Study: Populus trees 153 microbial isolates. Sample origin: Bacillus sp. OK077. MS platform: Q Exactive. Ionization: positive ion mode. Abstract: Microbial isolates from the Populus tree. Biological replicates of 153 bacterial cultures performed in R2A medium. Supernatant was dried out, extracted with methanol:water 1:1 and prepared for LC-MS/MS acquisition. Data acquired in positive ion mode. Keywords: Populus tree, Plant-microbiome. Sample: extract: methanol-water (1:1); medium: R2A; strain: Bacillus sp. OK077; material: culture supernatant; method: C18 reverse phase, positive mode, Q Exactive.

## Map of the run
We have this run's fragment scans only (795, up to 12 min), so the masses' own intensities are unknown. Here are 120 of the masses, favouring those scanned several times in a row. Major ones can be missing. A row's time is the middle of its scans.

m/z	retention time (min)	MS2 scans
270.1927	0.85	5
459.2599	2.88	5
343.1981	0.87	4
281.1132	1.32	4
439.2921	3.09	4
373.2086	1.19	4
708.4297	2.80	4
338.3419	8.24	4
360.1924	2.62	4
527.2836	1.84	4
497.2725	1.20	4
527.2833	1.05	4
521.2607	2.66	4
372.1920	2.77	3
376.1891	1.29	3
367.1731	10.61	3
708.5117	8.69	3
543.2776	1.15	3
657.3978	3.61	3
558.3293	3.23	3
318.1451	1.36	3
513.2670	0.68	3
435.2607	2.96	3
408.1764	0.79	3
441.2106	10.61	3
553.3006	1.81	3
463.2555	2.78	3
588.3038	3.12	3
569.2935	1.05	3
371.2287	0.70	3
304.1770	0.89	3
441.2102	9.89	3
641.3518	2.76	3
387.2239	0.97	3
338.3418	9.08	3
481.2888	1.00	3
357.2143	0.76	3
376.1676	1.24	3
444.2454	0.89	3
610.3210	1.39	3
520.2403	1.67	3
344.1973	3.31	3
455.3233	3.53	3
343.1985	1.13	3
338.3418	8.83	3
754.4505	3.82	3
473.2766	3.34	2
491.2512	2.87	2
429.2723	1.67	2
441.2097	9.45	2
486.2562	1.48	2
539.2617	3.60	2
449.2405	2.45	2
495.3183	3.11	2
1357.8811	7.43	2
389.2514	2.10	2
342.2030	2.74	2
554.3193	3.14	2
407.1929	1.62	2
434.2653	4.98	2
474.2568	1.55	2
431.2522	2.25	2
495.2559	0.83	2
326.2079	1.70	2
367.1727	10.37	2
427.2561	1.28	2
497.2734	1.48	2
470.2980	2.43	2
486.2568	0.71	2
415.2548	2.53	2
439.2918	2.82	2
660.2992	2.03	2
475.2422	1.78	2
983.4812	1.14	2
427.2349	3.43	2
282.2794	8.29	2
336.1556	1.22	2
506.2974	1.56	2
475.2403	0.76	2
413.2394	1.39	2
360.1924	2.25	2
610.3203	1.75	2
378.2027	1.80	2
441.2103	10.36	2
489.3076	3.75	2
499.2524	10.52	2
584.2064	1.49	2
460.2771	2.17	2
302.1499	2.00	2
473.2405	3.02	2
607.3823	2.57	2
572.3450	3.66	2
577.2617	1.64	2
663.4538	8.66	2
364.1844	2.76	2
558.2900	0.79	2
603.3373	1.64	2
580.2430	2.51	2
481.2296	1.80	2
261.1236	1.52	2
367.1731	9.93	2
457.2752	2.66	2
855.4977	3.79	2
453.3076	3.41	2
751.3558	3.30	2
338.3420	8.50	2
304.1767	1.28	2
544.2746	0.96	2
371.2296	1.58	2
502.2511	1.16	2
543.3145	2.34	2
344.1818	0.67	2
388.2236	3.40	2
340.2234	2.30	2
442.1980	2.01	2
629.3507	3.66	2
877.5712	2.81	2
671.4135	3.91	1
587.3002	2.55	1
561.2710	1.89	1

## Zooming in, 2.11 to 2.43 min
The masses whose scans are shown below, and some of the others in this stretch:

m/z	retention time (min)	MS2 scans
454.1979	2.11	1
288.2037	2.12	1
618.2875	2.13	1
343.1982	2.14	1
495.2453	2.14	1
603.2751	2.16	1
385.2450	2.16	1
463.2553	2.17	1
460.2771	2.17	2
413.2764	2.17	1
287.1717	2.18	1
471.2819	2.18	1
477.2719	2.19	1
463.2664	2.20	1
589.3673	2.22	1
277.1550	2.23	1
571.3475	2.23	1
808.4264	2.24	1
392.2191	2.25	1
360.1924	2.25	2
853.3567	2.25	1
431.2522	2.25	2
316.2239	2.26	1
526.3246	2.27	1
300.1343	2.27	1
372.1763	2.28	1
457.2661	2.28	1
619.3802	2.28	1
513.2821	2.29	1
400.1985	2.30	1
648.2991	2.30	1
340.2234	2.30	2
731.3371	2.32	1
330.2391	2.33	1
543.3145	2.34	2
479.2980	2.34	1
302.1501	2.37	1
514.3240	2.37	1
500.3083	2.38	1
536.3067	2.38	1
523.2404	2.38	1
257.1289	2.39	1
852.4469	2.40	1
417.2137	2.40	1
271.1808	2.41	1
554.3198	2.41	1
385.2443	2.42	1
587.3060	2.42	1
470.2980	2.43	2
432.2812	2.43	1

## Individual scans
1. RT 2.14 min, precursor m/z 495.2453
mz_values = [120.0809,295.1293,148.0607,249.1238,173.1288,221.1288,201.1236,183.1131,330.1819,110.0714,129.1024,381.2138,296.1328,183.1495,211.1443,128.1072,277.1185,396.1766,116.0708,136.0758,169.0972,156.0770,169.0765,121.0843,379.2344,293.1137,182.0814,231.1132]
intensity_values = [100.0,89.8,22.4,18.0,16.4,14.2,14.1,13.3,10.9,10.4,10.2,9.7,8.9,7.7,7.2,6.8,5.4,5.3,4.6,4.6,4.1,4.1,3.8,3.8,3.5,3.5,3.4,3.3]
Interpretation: Likely formula C23H34N4O8 ([M+H]+, ion C23H35N4O8+).
Peak formulas, by exact mass:
  396.1766 C18H26N3O7+ (loss of C5H9NO)
  381.2138 C18H29N4O5+
  330.1819 C18H24N3O3+
  295.1293 C14H19N2O5+
  277.1185 C14H17N2O4+
  249.1238 C13H17N2O3+
  221.1288 C12H17N2O2+
  211.1443 C11H19N2O2+
  201.1236 C9H17N2O3+
  183.1495 C10H19N2O+
  183.1131 C9H15N2O2+
  173.1288 C8H17N2O2+
  169.0972 C8H13N2O2+
  156.0770 C6H10N3O2+
  148.0607 C5H10NO4+
  136.0758 C8H10NO+
  128.1072 C7H14NO+
  116.0708 C5H10NO2+
  110.0714 C5H8N3+

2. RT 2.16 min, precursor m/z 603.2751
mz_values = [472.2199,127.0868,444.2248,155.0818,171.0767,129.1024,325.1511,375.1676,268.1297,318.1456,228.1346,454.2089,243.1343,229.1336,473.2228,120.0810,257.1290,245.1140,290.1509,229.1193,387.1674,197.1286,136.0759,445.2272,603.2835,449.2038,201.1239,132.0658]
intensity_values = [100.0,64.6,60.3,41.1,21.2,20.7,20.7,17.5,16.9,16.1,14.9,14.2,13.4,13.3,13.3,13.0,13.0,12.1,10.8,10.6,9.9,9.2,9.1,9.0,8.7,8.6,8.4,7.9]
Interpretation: Likely formula C28H38N6O9 ([M+H]+, ion C28H39N6O9+).
Structure candidates for C28H38N6O9 [M+H]+, most likely first:
  NCC(=O)N1CCCC1C(=O)N1CC(O)CC1C(=O)NCC(=O)NC(Cc1ccccc1)C(=O)N1CC(O)CC1C(=O)O (in silico): 0.17
  NCC(=O)N1CCCC1C(=O)NC(Cc1ccc(O)cc1)C(=O)NCC(=O)N1CCCC1C(=O)N1CC(O)CC1C(=O)O: 0.03
  not listed: 0.80
Peak formulas, by exact mass:
  603.2835 precursor
  472.2199 C23H30N5O6+
  449.2038 C21H29N4O7+
  387.1674 C19H23N4O5+
  375.1676 C18H23N4O5+
  325.1511 C14H21N4O5+
  318.1456 C16H20N3O4+
  290.1509 C15H20N3O3+
  268.1297 C12H18N3O4+
  257.1290 C15H17N2O2+
  243.1343 C11H19N2O4+
  229.1336 C14H17N2O+
  228.1346 C10H18N3O3+
  201.1239 C9H17N2O3+
  197.1286 C10H17N2O2+
  171.0767 C7H11N2O3+
  155.0818 C7H11N2O2+
  136.0759 C8H10NO+
  132.0658 C5H10NO3+
  127.0868 C6H11N2O+

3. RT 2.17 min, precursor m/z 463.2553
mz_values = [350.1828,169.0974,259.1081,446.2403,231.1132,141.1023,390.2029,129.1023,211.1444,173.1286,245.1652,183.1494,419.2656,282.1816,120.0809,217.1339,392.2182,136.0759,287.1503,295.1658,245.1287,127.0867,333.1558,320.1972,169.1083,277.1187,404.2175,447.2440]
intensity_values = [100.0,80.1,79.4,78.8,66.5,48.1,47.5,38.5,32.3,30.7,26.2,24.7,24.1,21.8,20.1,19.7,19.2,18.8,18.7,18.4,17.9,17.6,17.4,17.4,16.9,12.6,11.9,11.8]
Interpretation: Likely formula C23H34N4O6 ([M+H]+, ion C23H35N4O6+).
Peak formulas, by exact mass:
  419.2656 C22H35N4O4+ (loss of CO2)
  404.2175 C21H30N3O5+ (loss of C2H5NO)
  392.2182 C20H30N3O5+ (loss of C3H5NO)
  390.2029 C20H28N3O5+ (loss of C3H7NO)
  350.1828 C18H26N2O5+•
  333.1558 C16H21N4O4+
  320.1972 C17H26N3O3+
  295.1658 C15H23N2O4+
  282.1816 C14H24N3O3+
  277.1187 C14H17N2O4+
  259.1081 C14H15N2O3+
  245.1652 C15H21N2O+
  245.1287 C14H17N2O2+
  231.1132 C13H15N2O2+
  217.1339 C13H17N2O+
  211.1444 C11H19N2O2+
  183.1494 C10H19N2O+
  173.1286 C8H17N2O2+
  169.1083 C7H13N4O+
  169.0974 C8H13N2O2+
  141.1023 C7H13N2O+
  136.0759 C8H10NO+
  127.0867 C6H11N2O+

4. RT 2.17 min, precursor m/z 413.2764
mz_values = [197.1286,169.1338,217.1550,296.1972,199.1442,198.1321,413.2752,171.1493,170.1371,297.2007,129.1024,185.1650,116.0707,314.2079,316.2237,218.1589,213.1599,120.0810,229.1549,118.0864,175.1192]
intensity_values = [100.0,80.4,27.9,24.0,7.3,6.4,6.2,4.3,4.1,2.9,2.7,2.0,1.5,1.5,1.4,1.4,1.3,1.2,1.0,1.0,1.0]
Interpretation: Likely formula C20H36N4O5 ([M+H]+, ion C20H37N4O5+). Class: Polypeptides.
Structure candidates for C20H36N4O5 [M+H]+, most likely first:
  CC(C)C(NC(=O)C(NC(=O)C(NC(=O)C1CCCN1)C(C)C)C(C)C)C(=O)O (in silico): 0.19
  not listed: 0.81
Peak formulas, by exact mass:
  413.2752 precursor
  296.1972 C15H26N3O3+
  217.1550 C10H21N2O3+
  199.1442 C10H19N2O2+
  197.1286 C10H17N2O2+
  171.1493 C9H19N2O+
  169.1338 C9H17N2O+

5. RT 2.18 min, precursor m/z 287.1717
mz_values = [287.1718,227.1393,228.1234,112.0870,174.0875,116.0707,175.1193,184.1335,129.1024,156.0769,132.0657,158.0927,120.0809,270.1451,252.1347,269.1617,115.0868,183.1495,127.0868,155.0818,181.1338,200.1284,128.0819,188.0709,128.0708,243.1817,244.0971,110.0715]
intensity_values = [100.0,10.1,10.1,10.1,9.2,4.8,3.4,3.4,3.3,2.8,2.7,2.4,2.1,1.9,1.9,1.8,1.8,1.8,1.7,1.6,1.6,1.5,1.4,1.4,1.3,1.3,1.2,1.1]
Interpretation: Likely formula C12H22N4O4 ([M+H]+, ion C12H23N4O4+). Class: Carboxylic acids and derivatives.
Peak formulas, by exact mass:
  287.1718 precursor
  270.1451 C12H20N3O4+ (loss of NH3)
  269.1617 C12H21N4O3+ (loss of H2O)
  252.1347 C12H18N3O3+ (loss of H2O + NH3)
  243.1817 C11H23N4O2+ (loss of CO2)
  228.1234 C11H18NO4+ (loss of CH5N3)
  227.1393 C11H19N2O3+ (loss of CH4N2O)
  200.1284 C10H18NO3+ (loss of C2H5N3O)
  184.1335 C10H18NO2+
  183.1495 C10H19N2O+
  181.1338 C10H17N2O+
  175.1193 C6H15N4O2+
  174.0875 C6H12N3O3+
  158.0927 C6H12N3O2+
  156.0769 C6H10N3O2+
  155.0818 C7H11N2O2+
  132.0657 C5H10NO3+
  128.0819 C5H10N3O+
  128.0708 C6H10NO2+
  127.0868 C6H11N2O+
  116.0707 C5H10NO2+
  115.0868 C5H11N2O+
  112.0870 C5H10N3+
  110.0715 C5H8N3+

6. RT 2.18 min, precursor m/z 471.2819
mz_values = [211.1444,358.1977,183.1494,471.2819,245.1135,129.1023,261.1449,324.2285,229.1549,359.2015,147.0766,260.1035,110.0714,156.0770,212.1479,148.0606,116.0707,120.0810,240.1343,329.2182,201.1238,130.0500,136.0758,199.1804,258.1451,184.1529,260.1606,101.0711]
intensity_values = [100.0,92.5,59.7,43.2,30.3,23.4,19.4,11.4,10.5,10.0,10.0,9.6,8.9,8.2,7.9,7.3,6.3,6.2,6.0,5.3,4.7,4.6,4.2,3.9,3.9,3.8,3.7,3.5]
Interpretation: Likely formula C22H38N4O7 ([M+H]+, ion C22H39N4O7+). Class: Polypeptides.
Peak formulas, by exact mass:
  471.2819 precursor
  358.1977 C16H28N3O6+
  329.2182 C15H29N4O4+
  324.2285 C17H30N3O3+
  261.1449 C11H21N2O5+
  245.1135 C10H17N2O5+
  240.1343 C11H18N3O3+
  229.1549 C11H21N2O3+
  211.1444 C11H19N2O2+
  201.1238 C9H17N2O3+
  183.1494 C10H19N2O+
  156.0770 C6H10N3O2+
  148.0606 C5H10NO4+
  147.0766 C5H11N2O3+
  136.0758 C8H10NO+
  130.0500 C5H8NO3+
  116.0707 C5H10NO2+
  110.0714 C5H8N3+

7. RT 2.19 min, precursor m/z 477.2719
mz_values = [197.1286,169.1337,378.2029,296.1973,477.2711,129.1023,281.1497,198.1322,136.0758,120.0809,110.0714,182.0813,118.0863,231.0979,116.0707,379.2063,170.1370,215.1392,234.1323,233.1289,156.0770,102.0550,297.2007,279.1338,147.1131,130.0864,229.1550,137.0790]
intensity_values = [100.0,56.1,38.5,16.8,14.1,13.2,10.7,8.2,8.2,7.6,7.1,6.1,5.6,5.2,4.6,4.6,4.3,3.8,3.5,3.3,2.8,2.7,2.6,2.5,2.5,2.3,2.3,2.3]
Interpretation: Tentative composition C24H37N4O6+.
Peak formulas, by exact mass:
  477.2711 precursor
  378.2029 C19H28N3O5+ (loss of C5H9NO)
  296.1973 C15H26N3O3+
  281.1497 C14H21N2O4+
  231.0979 C9H15N2O5+
  197.1286 C10H17N2O2+
  182.0813 C9H12NO3+
  169.1337 C9H17N2O+
  136.0758 C8H10NO+
  118.0863 C5H12NO2+
  116.0707 C5H10NO2+
  110.0714 C5H8N3+

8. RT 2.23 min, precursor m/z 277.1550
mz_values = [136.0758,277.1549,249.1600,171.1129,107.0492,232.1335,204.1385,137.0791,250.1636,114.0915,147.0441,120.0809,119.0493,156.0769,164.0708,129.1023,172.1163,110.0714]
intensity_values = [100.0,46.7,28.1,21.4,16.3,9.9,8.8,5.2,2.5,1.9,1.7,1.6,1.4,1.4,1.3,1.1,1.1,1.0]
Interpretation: Composition C15H21N2O3+; not identified further. Class: Carboxylic acids and derivatives.
Peak formulas, by exact mass:
  277.1549 precursor
  249.1600 C14H21N2O2+ (loss of CO)
  232.1335 C14H18NO2+ (loss of CH3NO)
  204.1385 C13H18NO+ (loss of C2H3NO2)
  171.1129 C8H15N2O2+
  136.0758 C8H10NO+
  107.0492 C7H7O+

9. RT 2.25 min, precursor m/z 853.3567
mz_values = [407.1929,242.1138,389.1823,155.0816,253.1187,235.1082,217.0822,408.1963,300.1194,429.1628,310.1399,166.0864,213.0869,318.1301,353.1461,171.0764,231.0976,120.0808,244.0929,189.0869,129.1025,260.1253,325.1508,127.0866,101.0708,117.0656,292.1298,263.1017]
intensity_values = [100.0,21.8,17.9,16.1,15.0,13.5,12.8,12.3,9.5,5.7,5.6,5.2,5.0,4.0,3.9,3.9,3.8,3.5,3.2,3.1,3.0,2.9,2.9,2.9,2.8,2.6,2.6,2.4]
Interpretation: Tentative composition C36H53N8O16+.
Peak formulas, by exact mass:
  310.1399 C14H20N3O5+
  300.1194 C12H18N3O6+
  253.1187 C12H17N2O4+
  242.1138 C10H16N3O4+
  235.1082 C12H15N2O3+
  217.0822 C8H13N2O5+
  213.0869 C9H13N2O4+
  166.0864 C9H12NO2+
  155.0816 C7H11N2O2+

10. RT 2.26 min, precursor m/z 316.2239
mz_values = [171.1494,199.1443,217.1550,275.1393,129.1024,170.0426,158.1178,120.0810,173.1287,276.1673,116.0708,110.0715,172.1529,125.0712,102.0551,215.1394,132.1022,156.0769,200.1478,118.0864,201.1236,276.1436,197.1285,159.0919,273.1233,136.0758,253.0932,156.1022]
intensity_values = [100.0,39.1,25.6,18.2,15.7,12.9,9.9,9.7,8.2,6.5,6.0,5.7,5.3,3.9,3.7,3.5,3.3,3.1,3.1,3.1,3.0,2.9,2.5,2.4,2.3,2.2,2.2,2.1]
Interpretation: [M+H]+ of C15H29N3O4; a weak lead is CC(C)C(N)C(=O)NC(C(=O)NC(C(=O)O)C(C)C)C(C)C or something close to it.
Peak formulas, by exact mass:
  217.1550 C10H21N2O3+ (loss of C5H9NO)
  199.1443 C10H19N2O2+
  173.1287 C8H17N2O2+
  171.1494 C9H19N2O+
  158.1178 C8H16NO2+
  116.0708 C5H10NO2+
  110.0715 C5H8N3+

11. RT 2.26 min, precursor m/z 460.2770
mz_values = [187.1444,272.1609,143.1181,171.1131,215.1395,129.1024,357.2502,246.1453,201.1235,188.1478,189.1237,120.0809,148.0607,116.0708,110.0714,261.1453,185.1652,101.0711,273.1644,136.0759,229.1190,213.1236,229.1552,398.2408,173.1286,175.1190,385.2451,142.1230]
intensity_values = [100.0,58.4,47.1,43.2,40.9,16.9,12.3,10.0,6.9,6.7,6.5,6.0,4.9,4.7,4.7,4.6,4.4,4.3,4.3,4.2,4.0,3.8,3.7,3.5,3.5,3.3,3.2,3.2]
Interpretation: Likely formula C20H37N5O7 ([M+H]+, ion C20H38N5O7+). Class: Polypeptides.
Peak formulas, by exact mass:
  357.2502 C17H33N4O4+
  272.1609 C12H22N3O4+
  261.1453 C11H21N2O5+
  246.1453 C10H20N3O4+
  215.1395 C10H19N2O3+
  201.1235 C9H17N2O3+
  189.1237 C8H17N2O3+
  187.1444 C9H19N2O2+
  185.1652 C10H21N2O+
  171.1131 C8H15N2O2+
  148.0607 C5H10NO4+
  143.1181 C7H15N2O+
  136.0759 C8H10NO+
  116.0708 C5H10NO2+
  110.0714 C5H8N3+
  101.0711 C4H9N2O+

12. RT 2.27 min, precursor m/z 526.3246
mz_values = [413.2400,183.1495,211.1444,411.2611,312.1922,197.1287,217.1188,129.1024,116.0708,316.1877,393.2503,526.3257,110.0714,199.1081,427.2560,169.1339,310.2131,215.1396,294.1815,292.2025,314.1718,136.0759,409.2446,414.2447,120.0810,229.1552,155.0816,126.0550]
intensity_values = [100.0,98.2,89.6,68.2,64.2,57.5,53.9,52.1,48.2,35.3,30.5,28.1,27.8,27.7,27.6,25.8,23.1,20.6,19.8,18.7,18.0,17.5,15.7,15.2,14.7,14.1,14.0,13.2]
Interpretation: Likely formula C25H43N5O7 ([M+H]+, ion C25H44N5O7+).
Peak formulas, by exact mass:
  526.3257 precursor
  427.2560 C20H35N4O6+ (loss of C5H9NO)
  413.2400 C19H33N4O6+
  411.2611 C20H35N4O5+
  409.2446 C20H33N4O5+
  393.2503 C20H33N4O4+
  316.1877 C14H26N3O5+
  314.1718 C14H24N3O5+
  312.1922 C15H26N3O4+
  310.2131 C16H28N3O3+
  294.1815 C15H24N3O3+
  292.2025 C16H26N3O2+
  229.1552 C11H21N2O3+
  217.1188 C9H17N2O4+
  215.1396 C10H19N2O3+
  211.1444 C11H19N2O2+
  199.1081 C9H15N2O3+
  197.1287 C10H17N2O2+
  183.1495 C10H19N2O+
  169.1339 C9H17N2O+
  155.0816 C7H11N2O2+
  136.0759 C8H10NO+
  126.0550 C6H8NO2+
  116.0708 C5H10NO2+
  110.0714 C5H8N3+

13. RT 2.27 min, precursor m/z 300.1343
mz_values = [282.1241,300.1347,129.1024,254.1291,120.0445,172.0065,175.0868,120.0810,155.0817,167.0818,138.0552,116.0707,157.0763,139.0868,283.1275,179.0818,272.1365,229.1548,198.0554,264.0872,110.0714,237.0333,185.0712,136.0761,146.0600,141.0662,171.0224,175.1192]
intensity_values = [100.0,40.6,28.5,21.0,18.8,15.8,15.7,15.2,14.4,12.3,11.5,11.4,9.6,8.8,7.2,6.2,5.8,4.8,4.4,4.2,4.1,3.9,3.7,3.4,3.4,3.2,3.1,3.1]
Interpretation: Likely formula C16H17N3O3 ([M+H]+, ion C16H18N3O3+).
Structure candidates for C16H17N3O3 [M+H]+, most likely first:
  O=C1C2CC3(O)c4ccccc4NC3N2C(=O)C2CCCN12: 0.45
  O=C1NC(CC23OC2Nc2ccccc23)C(=O)N2CCCC12 (in silico): 0.03
  not listed: 0.52
Peak formulas, by exact mass:
  300.1347 precursor
  282.1241 C16H16N3O2+ (loss of H2O)
  254.1291 C15H16N3O+ (loss of CH2O2)
  198.0554 C12H8NO2+
  179.0818 C9H11N2O2+
  175.0868 C10H11N2O+
  167.0818 C8H11N2O2+
  157.0763 C10H9N2+
  155.0817 C7H11N2O2+
  139.0868 C7H11N2O+
  138.0552 C7H8NO2+
  120.0445 C7H6NO+
  116.0707 C5H10NO2+
  110.0714 C5H8N3+

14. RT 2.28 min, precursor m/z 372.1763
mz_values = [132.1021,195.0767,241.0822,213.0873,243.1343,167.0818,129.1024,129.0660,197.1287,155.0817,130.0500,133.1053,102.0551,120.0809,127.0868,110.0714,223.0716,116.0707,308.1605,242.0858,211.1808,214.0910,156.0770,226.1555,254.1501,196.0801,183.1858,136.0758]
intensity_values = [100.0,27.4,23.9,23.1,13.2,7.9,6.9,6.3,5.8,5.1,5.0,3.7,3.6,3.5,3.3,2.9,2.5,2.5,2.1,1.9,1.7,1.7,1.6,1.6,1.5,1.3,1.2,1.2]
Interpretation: Likely formula C16H25N3O7 ([M+H]+, ion C16H26N3O7+).
Structure candidates, most likely first:
  Glu-Glu-Ile, CCC(C)C(NC(=O)C(CCC(=O)O)NC(=O)C(N)CCC(=O)O)C(=O)O as [M+H-H2O]+: 0.05
  Glu-Glu-Leu, CC(C)CC(NC(=O)C(CCC(=O)O)NC(=O)C(N)CCC(=O)O)C(=O)O as [M+H-H2O]+: 0.04
  CCC(C)C(NC(=O)C(CCC(=O)O)NC(=O)C1CCC(=O)N1)C(=O)O as [M+H]+ (in silico): 0.04
  not listed: 0.87
Peak formulas, by exact mass:
  243.1343 C11H19N2O4+
  241.0822 C10H13N2O5+
  213.0873 C9H13N2O4+
  197.1287 C10H17N2O2+
  195.0767 C9H11N2O3+
  167.0818 C8H11N2O2+
  155.0817 C7H11N2O2+
  132.1021 C6H14NO2+
  130.0500 C5H8NO3+
  129.0660 C5H9N2O2+

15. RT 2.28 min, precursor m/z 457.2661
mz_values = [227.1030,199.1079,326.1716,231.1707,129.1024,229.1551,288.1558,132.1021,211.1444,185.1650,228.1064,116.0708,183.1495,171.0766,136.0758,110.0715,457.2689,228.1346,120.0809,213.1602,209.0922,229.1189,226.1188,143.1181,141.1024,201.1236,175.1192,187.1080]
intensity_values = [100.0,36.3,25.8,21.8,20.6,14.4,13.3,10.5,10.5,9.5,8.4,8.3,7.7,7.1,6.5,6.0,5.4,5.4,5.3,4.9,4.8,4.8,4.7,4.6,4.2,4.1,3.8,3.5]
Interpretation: Likely formula C21H36N4O7 ([M+H]+, ion C21H37N4O7+).
Peak formulas, by exact mass:
  457.2689 precursor
  326.1716 C15H24N3O5+
  288.1558 C12H22N3O5+
  231.1707 C11H23N2O3+
  229.1551 C11H21N2O3+
  229.1189 C10H17N2O4+
  228.1346 C10H18N3O3+
  227.1030 C10H15N2O4+
  226.1188 C10H16N3O3+
  213.1602 C11H21N2O2+
  211.1444 C11H19N2O2+
  209.0922 C10H13N2O3+
  201.1236 C9H17N2O3+
  199.1079 C9H15N2O3+
  185.1650 C10H21N2O+
  183.1495 C10H19N2O+
  171.0766 C7H11N2O3+
  143.1181 C7H15N2O+
  141.1024 C7H13N2O+
  136.0758 C8H10NO+
  132.1021 C6H14NO2+
  116.0708 C5H10NO2+
  110.0715 C5H8N3+

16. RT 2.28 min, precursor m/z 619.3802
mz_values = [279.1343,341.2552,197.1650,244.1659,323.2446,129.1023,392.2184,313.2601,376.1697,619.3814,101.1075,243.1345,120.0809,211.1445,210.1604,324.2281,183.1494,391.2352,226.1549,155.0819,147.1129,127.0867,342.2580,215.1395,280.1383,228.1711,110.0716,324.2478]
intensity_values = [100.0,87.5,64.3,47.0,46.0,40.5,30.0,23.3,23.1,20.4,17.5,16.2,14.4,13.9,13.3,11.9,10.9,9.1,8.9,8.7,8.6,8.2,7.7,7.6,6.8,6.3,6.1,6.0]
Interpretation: Likely formula C31H50N6O7 ([M+H]+, ion C31H51N6O7+).
Peak formulas, by exact mass:
  619.3814 precursor
  392.2184 C20H30N3O5+
  391.2352 C20H31N4O4+
  376.1697 C13H24N6O7+•
  341.2552 C17H33N4O3+
  324.2281 C17H30N3O3+
  323.2446 C17H31N4O2+
  313.2601 C16H33N4O2+
  279.1343 C14H19N2O4+
  244.1659 C11H22N3O3+
  243.1345 C11H19N2O4+
  228.1711 C11H22N3O2+
  226.1549 C11H20N3O2+
  215.1395 C10H19N2O3+
  211.1445 C11H19N2O2+
  210.1604 C11H20N3O+
  197.1650 C11H21N2O+
  183.1494 C10H19N2O+
  155.0819 C7H11N2O2+
  147.1129 C6H15N2O2+
  127.0867 C6H11N2O+
  110.0716 C5H8N3+
  101.1075 C5H13N2+

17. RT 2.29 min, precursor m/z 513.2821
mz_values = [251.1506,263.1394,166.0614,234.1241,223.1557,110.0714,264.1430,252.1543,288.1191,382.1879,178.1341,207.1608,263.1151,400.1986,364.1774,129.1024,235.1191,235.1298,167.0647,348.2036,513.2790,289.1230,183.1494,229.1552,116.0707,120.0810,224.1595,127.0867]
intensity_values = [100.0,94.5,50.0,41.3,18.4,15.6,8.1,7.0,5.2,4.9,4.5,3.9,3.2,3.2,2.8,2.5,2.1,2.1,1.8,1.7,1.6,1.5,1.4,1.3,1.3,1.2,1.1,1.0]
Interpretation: Likely formula C26H36N6O5 ([M+H]+, ion C26H37N6O5+). Class: Polypeptides.
Structure candidates for C26H36N6O5 [M+H]+, most likely first:
  Angiotensin I/II (5-8), CCC(C)C(N)C(=O)NC(Cc1cnc[nH]1)C(=O)N1CCCC1C(=O)NC(Cc1ccccc1)C(=O)O: 0.34
  CC(C)CC(N)C(=O)NC(Cc1cnc[nH]1)C(=O)N1CCCC1C(=O)NC(Cc1ccccc1)C(=O)O (in silico): 0.11
  not listed: 0.55
Peak formulas, by exact mass:
  513.2790 precursor
  382.1879 C20H24N5O3+
  263.1394 C14H19N2O3+
  251.1506 C12H19N4O2+
  234.1241 C12H16N3O2+
  223.1557 C11H19N4O+
  178.1341 C10H16N3+
  166.0614 C7H8N3O2+
  110.0714 C5H8N3+

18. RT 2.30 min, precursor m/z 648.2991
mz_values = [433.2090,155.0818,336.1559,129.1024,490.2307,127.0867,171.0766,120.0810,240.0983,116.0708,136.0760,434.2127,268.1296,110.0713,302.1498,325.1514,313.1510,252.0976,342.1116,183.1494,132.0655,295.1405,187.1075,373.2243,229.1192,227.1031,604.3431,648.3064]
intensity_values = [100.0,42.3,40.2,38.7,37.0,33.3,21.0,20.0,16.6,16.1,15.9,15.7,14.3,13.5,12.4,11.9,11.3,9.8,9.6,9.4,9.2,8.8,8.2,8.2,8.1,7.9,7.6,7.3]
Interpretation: By mass alone: 171.0766 C7H11N2O3+, 155.0818 C7H11N2O2+, 136.0760 C8H10NO+, 132.0655 C5H10NO3+, 127.0867 C6H11N2O+, 116.0708 C5H10NO2+, 110.0713 C5H8N3+. Often a marker: 136.0760 (tyrosine immonium); isomers are possible. No confident formula. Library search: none.

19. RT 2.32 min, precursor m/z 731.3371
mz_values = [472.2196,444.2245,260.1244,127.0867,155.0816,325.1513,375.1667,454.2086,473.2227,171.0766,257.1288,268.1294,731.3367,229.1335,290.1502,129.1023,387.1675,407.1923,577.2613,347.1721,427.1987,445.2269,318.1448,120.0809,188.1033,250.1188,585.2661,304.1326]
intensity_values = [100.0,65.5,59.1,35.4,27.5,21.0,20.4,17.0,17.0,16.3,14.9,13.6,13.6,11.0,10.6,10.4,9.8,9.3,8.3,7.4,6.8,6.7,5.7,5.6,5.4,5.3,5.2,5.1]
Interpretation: Tentative composition C33H47N8O11+. Another ion of the same compound would help confirm this.
Peak formulas, by exact mass:
  731.3367 precursor
  585.2661 C28H37N6O8+
  577.2613 C26H37N6O9+
  427.1987 C22H27N4O5+
  318.1448 C16H20N3O4+
  304.1326 C20H18NO2+
  290.1502 C15H20N3O3+
  268.1294 C12H18N3O4+
  260.1244 C10H18N3O5+
  257.1288 C15H17N2O2+
  250.1188 C12H16N3O3+
  229.1335 C14H17N2O+
  188.1033 C7H14N3O3+
  171.0766 C7H11N2O3+
  155.0816 C7H11N2O2+
  127.0867 C6H11N2O+

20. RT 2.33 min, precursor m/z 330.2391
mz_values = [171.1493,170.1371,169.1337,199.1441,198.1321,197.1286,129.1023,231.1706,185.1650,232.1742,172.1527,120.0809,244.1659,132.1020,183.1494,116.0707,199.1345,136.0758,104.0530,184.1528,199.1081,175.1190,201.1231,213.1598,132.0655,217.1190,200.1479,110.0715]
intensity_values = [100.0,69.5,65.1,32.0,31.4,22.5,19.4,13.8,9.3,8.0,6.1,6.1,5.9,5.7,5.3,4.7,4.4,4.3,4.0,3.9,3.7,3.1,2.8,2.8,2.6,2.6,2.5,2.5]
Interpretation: Likely formula C16H31N3O4 ([M+H]+, ion C16H32N3O4+).
Structure candidates for C16H31N3O4 [M+H]+, most likely first:
  Val-Val-Ile, CCC(C)C(NC(=O)C(NC(=O)C(N)C(C)C)C(C)C)C(=O)O: 0.19
  COC(=O)C(NC(=O)C(NC(=O)C(N)C(C)C)C(C)C)C(C)C: 0.03
  not listed: 0.78
Peak formulas, by exact mass:
  244.1659 C11H22N3O3+ (loss of C5H10O)
  231.1706 C11H23N2O3+ (loss of C5H9NO)
  199.1441 C10H19N2O2+
  197.1286 C10H17N2O2+
  185.1650 C10H21N2O+
  183.1494 C10H19N2O+
  171.1493 C9H19N2O+
  169.1337 C9H17N2O+
  136.0758 C8H10NO+
  132.1020 C6H14NO2+
  116.0707 C5H10NO2+

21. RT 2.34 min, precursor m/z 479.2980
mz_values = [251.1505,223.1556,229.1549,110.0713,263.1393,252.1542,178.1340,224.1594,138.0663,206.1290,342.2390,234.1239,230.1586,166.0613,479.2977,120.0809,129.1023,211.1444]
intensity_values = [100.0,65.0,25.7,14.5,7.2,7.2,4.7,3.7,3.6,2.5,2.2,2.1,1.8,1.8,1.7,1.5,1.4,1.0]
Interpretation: Composition C23H39N6O5+; not identified further. Class: Polypeptides.
Peak formulas, by exact mass:
  479.2977 precursor
  263.1393 C14H19N2O3+
  251.1505 C12H19N4O2+
  229.1549 C11H21N2O3+
  223.1556 C11H19N4O+
  178.1340 C10H16N3+
  110.0713 C5H8N3+

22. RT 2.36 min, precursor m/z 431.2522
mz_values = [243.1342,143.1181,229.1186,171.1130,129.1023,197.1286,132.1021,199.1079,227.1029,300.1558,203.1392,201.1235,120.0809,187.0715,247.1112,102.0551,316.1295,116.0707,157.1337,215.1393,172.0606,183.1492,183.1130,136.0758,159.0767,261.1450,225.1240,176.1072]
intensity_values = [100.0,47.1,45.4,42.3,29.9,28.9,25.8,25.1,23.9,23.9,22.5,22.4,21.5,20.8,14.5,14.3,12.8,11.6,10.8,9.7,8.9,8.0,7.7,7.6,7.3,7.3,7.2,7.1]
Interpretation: Likely formula C19H34N4O7 ([M+H]+, ion C19H35N4O7+).
Peak formulas, by exact mass:
  300.1558 C13H22N3O5+
  261.1450 C11H21N2O5+
  243.1342 C11H19N2O4+
  229.1186 C10H17N2O4+
  227.1029 C10H15N2O4+
  225.1240 C11H17N2O3+
  215.1393 C10H19N2O3+
  203.1392 C9H19N2O3+
  201.1235 C9H17N2O3+
  199.1079 C9H15N2O3+
  197.1286 C10H17N2O2+
  187.0715 C7H11N2O4+
  183.1492 C10H19N2O+
  183.1130 C9H15N2O2+
  176.1072 C11H14NO+
  172.0606 C7H10NO4+
  171.1130 C8H15N2O2+
  159.0767 C6H11N2O3+
  157.1337 C8H17N2O+
  143.1181 C7H15N2O+
  136.0758 C8H10NO+
  132.1021 C6H14NO2+
  116.0707 C5H10NO2+
  102.0551 C4H8NO2+

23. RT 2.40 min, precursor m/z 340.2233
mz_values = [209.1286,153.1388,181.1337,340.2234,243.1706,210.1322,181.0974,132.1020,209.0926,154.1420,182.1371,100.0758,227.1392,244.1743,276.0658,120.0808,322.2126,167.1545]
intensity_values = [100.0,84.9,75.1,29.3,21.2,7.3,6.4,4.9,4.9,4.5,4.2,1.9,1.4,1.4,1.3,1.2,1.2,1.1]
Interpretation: Likely formula C17H29N3O4 ([M+H]+, ion C17H30N3O4+).
Peak formulas, by exact mass:
  340.2234 precursor
  243.1706 C12H23N2O3+ (loss of C5H7NO)
  209.1286 C11H17N2O2+
  209.0926 C10H13N2O3+
  181.1337 C10H17N2O+
  181.0974 C9H13N2O2+
  153.1388 C9H17N2+
  132.1020 C6H14NO2+

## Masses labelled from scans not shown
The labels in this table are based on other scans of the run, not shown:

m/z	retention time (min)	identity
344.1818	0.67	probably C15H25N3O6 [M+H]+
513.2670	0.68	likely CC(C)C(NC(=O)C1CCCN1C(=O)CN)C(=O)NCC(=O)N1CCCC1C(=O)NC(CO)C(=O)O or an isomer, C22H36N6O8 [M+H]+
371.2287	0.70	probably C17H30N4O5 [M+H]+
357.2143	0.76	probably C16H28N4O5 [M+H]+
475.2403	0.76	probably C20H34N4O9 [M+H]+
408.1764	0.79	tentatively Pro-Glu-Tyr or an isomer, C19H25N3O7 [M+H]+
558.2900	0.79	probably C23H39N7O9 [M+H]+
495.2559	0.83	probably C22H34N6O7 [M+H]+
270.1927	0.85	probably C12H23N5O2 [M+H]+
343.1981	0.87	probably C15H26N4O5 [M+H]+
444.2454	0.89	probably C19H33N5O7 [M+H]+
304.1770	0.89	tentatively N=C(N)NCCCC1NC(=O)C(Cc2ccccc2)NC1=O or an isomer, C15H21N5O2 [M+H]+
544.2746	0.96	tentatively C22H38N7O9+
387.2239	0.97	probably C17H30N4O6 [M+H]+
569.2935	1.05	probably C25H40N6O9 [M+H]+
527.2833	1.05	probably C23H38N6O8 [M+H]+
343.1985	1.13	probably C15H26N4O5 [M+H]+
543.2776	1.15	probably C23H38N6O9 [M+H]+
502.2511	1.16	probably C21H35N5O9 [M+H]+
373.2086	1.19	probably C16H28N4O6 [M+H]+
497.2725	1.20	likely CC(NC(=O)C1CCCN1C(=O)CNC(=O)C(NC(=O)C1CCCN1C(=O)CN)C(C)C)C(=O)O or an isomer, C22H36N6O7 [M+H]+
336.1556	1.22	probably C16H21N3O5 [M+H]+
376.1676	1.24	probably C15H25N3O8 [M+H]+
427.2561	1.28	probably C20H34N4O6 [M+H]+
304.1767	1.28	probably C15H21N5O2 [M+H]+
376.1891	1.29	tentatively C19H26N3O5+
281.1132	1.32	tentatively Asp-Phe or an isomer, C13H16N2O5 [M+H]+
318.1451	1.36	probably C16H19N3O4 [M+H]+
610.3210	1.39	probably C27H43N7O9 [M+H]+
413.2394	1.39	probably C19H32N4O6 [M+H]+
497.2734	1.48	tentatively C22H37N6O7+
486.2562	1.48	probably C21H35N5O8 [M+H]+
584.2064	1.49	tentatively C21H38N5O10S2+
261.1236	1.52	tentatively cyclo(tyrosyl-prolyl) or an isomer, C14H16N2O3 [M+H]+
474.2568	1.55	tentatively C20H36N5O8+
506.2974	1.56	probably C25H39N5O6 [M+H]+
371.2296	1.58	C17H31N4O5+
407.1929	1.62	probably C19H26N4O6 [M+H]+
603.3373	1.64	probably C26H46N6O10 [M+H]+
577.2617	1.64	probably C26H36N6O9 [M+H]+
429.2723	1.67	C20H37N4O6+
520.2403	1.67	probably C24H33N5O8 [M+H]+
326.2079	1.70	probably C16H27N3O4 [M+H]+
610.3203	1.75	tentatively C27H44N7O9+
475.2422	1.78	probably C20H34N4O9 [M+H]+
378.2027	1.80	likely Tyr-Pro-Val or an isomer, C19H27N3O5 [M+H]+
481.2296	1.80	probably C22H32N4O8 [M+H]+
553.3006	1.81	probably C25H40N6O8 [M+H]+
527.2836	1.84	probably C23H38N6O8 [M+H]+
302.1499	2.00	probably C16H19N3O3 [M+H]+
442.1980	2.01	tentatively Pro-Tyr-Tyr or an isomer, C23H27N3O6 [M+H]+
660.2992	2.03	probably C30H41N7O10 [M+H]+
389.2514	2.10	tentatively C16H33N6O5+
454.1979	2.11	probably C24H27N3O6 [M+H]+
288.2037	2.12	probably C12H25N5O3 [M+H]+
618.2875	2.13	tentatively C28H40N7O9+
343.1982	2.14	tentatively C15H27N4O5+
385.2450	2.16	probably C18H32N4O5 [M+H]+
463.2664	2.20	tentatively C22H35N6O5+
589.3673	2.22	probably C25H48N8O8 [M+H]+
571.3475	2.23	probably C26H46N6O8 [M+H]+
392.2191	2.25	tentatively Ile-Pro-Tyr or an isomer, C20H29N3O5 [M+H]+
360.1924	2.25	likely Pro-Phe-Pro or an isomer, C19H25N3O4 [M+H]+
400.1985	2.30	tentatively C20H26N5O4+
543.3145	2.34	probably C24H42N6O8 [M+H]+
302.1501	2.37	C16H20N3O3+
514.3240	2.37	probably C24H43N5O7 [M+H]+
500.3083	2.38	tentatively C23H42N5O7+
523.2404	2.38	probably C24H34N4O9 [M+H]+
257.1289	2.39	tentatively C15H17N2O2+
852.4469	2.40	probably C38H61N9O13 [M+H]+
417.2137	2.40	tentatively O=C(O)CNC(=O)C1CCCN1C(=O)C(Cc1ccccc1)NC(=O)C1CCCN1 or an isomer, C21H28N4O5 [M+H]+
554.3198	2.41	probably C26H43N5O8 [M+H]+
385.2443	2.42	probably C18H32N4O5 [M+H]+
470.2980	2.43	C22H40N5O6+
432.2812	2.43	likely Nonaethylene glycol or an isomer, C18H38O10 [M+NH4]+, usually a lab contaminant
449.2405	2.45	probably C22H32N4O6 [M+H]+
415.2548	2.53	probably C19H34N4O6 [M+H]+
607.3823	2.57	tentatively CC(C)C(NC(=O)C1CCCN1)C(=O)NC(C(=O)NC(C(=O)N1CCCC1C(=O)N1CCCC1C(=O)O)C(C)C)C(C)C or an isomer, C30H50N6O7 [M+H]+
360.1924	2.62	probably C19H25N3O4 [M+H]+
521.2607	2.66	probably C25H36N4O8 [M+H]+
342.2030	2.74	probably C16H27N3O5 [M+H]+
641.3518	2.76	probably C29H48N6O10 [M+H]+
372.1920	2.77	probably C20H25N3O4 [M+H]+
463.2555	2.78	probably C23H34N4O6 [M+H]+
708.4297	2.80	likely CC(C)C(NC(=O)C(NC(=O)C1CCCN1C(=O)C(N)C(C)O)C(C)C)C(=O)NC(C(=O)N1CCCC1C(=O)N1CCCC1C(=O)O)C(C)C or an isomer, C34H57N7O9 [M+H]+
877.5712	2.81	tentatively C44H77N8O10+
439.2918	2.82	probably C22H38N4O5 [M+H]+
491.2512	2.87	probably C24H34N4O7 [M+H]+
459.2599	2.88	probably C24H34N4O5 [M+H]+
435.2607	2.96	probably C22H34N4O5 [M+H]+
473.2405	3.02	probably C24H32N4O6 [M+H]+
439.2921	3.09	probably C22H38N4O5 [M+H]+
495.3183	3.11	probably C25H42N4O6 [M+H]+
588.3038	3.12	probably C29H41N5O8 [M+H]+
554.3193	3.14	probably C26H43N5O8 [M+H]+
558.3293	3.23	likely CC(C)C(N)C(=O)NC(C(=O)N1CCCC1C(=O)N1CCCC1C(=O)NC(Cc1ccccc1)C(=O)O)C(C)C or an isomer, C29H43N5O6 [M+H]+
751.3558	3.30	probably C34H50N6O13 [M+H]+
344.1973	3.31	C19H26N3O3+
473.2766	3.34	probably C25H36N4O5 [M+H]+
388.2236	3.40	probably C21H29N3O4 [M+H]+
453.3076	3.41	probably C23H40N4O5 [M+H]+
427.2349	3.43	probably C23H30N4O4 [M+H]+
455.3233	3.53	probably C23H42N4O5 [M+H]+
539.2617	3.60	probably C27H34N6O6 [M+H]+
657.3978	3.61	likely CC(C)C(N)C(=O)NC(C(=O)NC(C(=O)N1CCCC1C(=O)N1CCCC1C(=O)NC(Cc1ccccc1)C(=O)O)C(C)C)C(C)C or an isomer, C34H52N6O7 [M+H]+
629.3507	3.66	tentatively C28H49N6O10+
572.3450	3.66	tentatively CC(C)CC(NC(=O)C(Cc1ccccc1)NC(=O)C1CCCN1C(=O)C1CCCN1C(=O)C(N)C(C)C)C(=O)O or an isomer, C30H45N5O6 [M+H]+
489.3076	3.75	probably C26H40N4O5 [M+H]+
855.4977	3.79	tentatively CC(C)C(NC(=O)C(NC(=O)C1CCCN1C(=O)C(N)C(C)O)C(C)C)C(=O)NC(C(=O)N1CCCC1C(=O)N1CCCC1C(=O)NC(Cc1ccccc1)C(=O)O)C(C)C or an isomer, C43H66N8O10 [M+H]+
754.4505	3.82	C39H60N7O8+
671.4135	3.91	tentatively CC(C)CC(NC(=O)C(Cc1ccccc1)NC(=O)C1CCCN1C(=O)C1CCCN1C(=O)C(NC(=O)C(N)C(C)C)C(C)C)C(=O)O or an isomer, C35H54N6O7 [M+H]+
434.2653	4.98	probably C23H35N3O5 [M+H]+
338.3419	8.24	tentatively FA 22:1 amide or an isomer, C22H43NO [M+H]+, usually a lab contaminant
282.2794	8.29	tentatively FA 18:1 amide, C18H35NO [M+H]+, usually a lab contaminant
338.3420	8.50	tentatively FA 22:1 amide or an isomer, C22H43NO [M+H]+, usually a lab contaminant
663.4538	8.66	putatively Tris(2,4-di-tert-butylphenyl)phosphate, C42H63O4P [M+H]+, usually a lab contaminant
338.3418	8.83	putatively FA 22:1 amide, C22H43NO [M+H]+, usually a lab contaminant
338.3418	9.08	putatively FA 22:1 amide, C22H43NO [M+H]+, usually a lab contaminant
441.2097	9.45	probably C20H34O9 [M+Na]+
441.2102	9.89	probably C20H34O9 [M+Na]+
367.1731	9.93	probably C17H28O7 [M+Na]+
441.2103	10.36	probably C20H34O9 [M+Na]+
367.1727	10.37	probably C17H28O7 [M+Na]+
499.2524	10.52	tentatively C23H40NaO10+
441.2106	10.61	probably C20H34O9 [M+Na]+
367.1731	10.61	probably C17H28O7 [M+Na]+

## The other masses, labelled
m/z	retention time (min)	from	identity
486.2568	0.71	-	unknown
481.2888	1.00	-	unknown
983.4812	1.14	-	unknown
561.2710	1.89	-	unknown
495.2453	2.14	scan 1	probably C23H34N4O8 [M+H]+
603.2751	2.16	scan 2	probably C28H38N6O9 [M+H]+
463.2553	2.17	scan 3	probably C23H34N4O6 [M+H]+
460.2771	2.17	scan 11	probably C20H37N5O7 [M+H]+
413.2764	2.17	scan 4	probably C20H36N4O5 [M+H]+
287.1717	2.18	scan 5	probably C12H22N4O4 [M+H]+
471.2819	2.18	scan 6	probably C22H38N4O7 [M+H]+
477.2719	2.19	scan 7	tentatively C24H37N4O6+
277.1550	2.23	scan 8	C15H21N2O3+
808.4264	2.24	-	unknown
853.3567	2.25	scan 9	tentatively C36H53N8O16+
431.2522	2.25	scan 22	probably C19H34N4O7 [M+H]+
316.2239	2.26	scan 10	tentatively CC(C)C(N)C(=O)NC(C(=O)NC(C(=O)O)C(C)C)C(C)C or an isomer, C15H29N3O4 [M+H]+
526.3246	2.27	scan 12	probably C25H43N5O7 [M+H]+
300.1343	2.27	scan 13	probably C16H17N3O3 [M+H]+
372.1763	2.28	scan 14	probably C16H25N3O7 [M+H]+
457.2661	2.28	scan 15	probably C21H36N4O7 [M+H]+
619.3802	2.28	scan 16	probably C31H50N6O7 [M+H]+
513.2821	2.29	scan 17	probably C26H36N6O5 [M+H]+
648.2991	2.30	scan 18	unknown
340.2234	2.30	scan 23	probably C17H29N3O4 [M+H]+
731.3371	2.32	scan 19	tentatively C33H47N8O11+
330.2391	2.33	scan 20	probably C16H31N3O4 [M+H]+
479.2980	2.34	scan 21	C23H39N6O5+
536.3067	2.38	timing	probably [M+Na]+ of the molecule that gives 514.3240 (C24H43N5O7)
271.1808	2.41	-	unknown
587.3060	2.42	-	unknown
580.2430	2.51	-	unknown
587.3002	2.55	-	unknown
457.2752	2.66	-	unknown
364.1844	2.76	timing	probably [M+Na]+ of the molecule that gives 342.2030 (C16H27N3O5)
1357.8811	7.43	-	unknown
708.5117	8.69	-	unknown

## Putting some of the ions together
- At 2.37 min, 2 masses probably come from one molecule, C24H43N5O7: 514.3240 [M+H]+ and 536.3067 [M+Na]+.
- At 2.74 min, 2 masses probably come from one molecule, C16H27N3O5: 342.2030 [M+H]+ and 364.1844 [M+Na]+.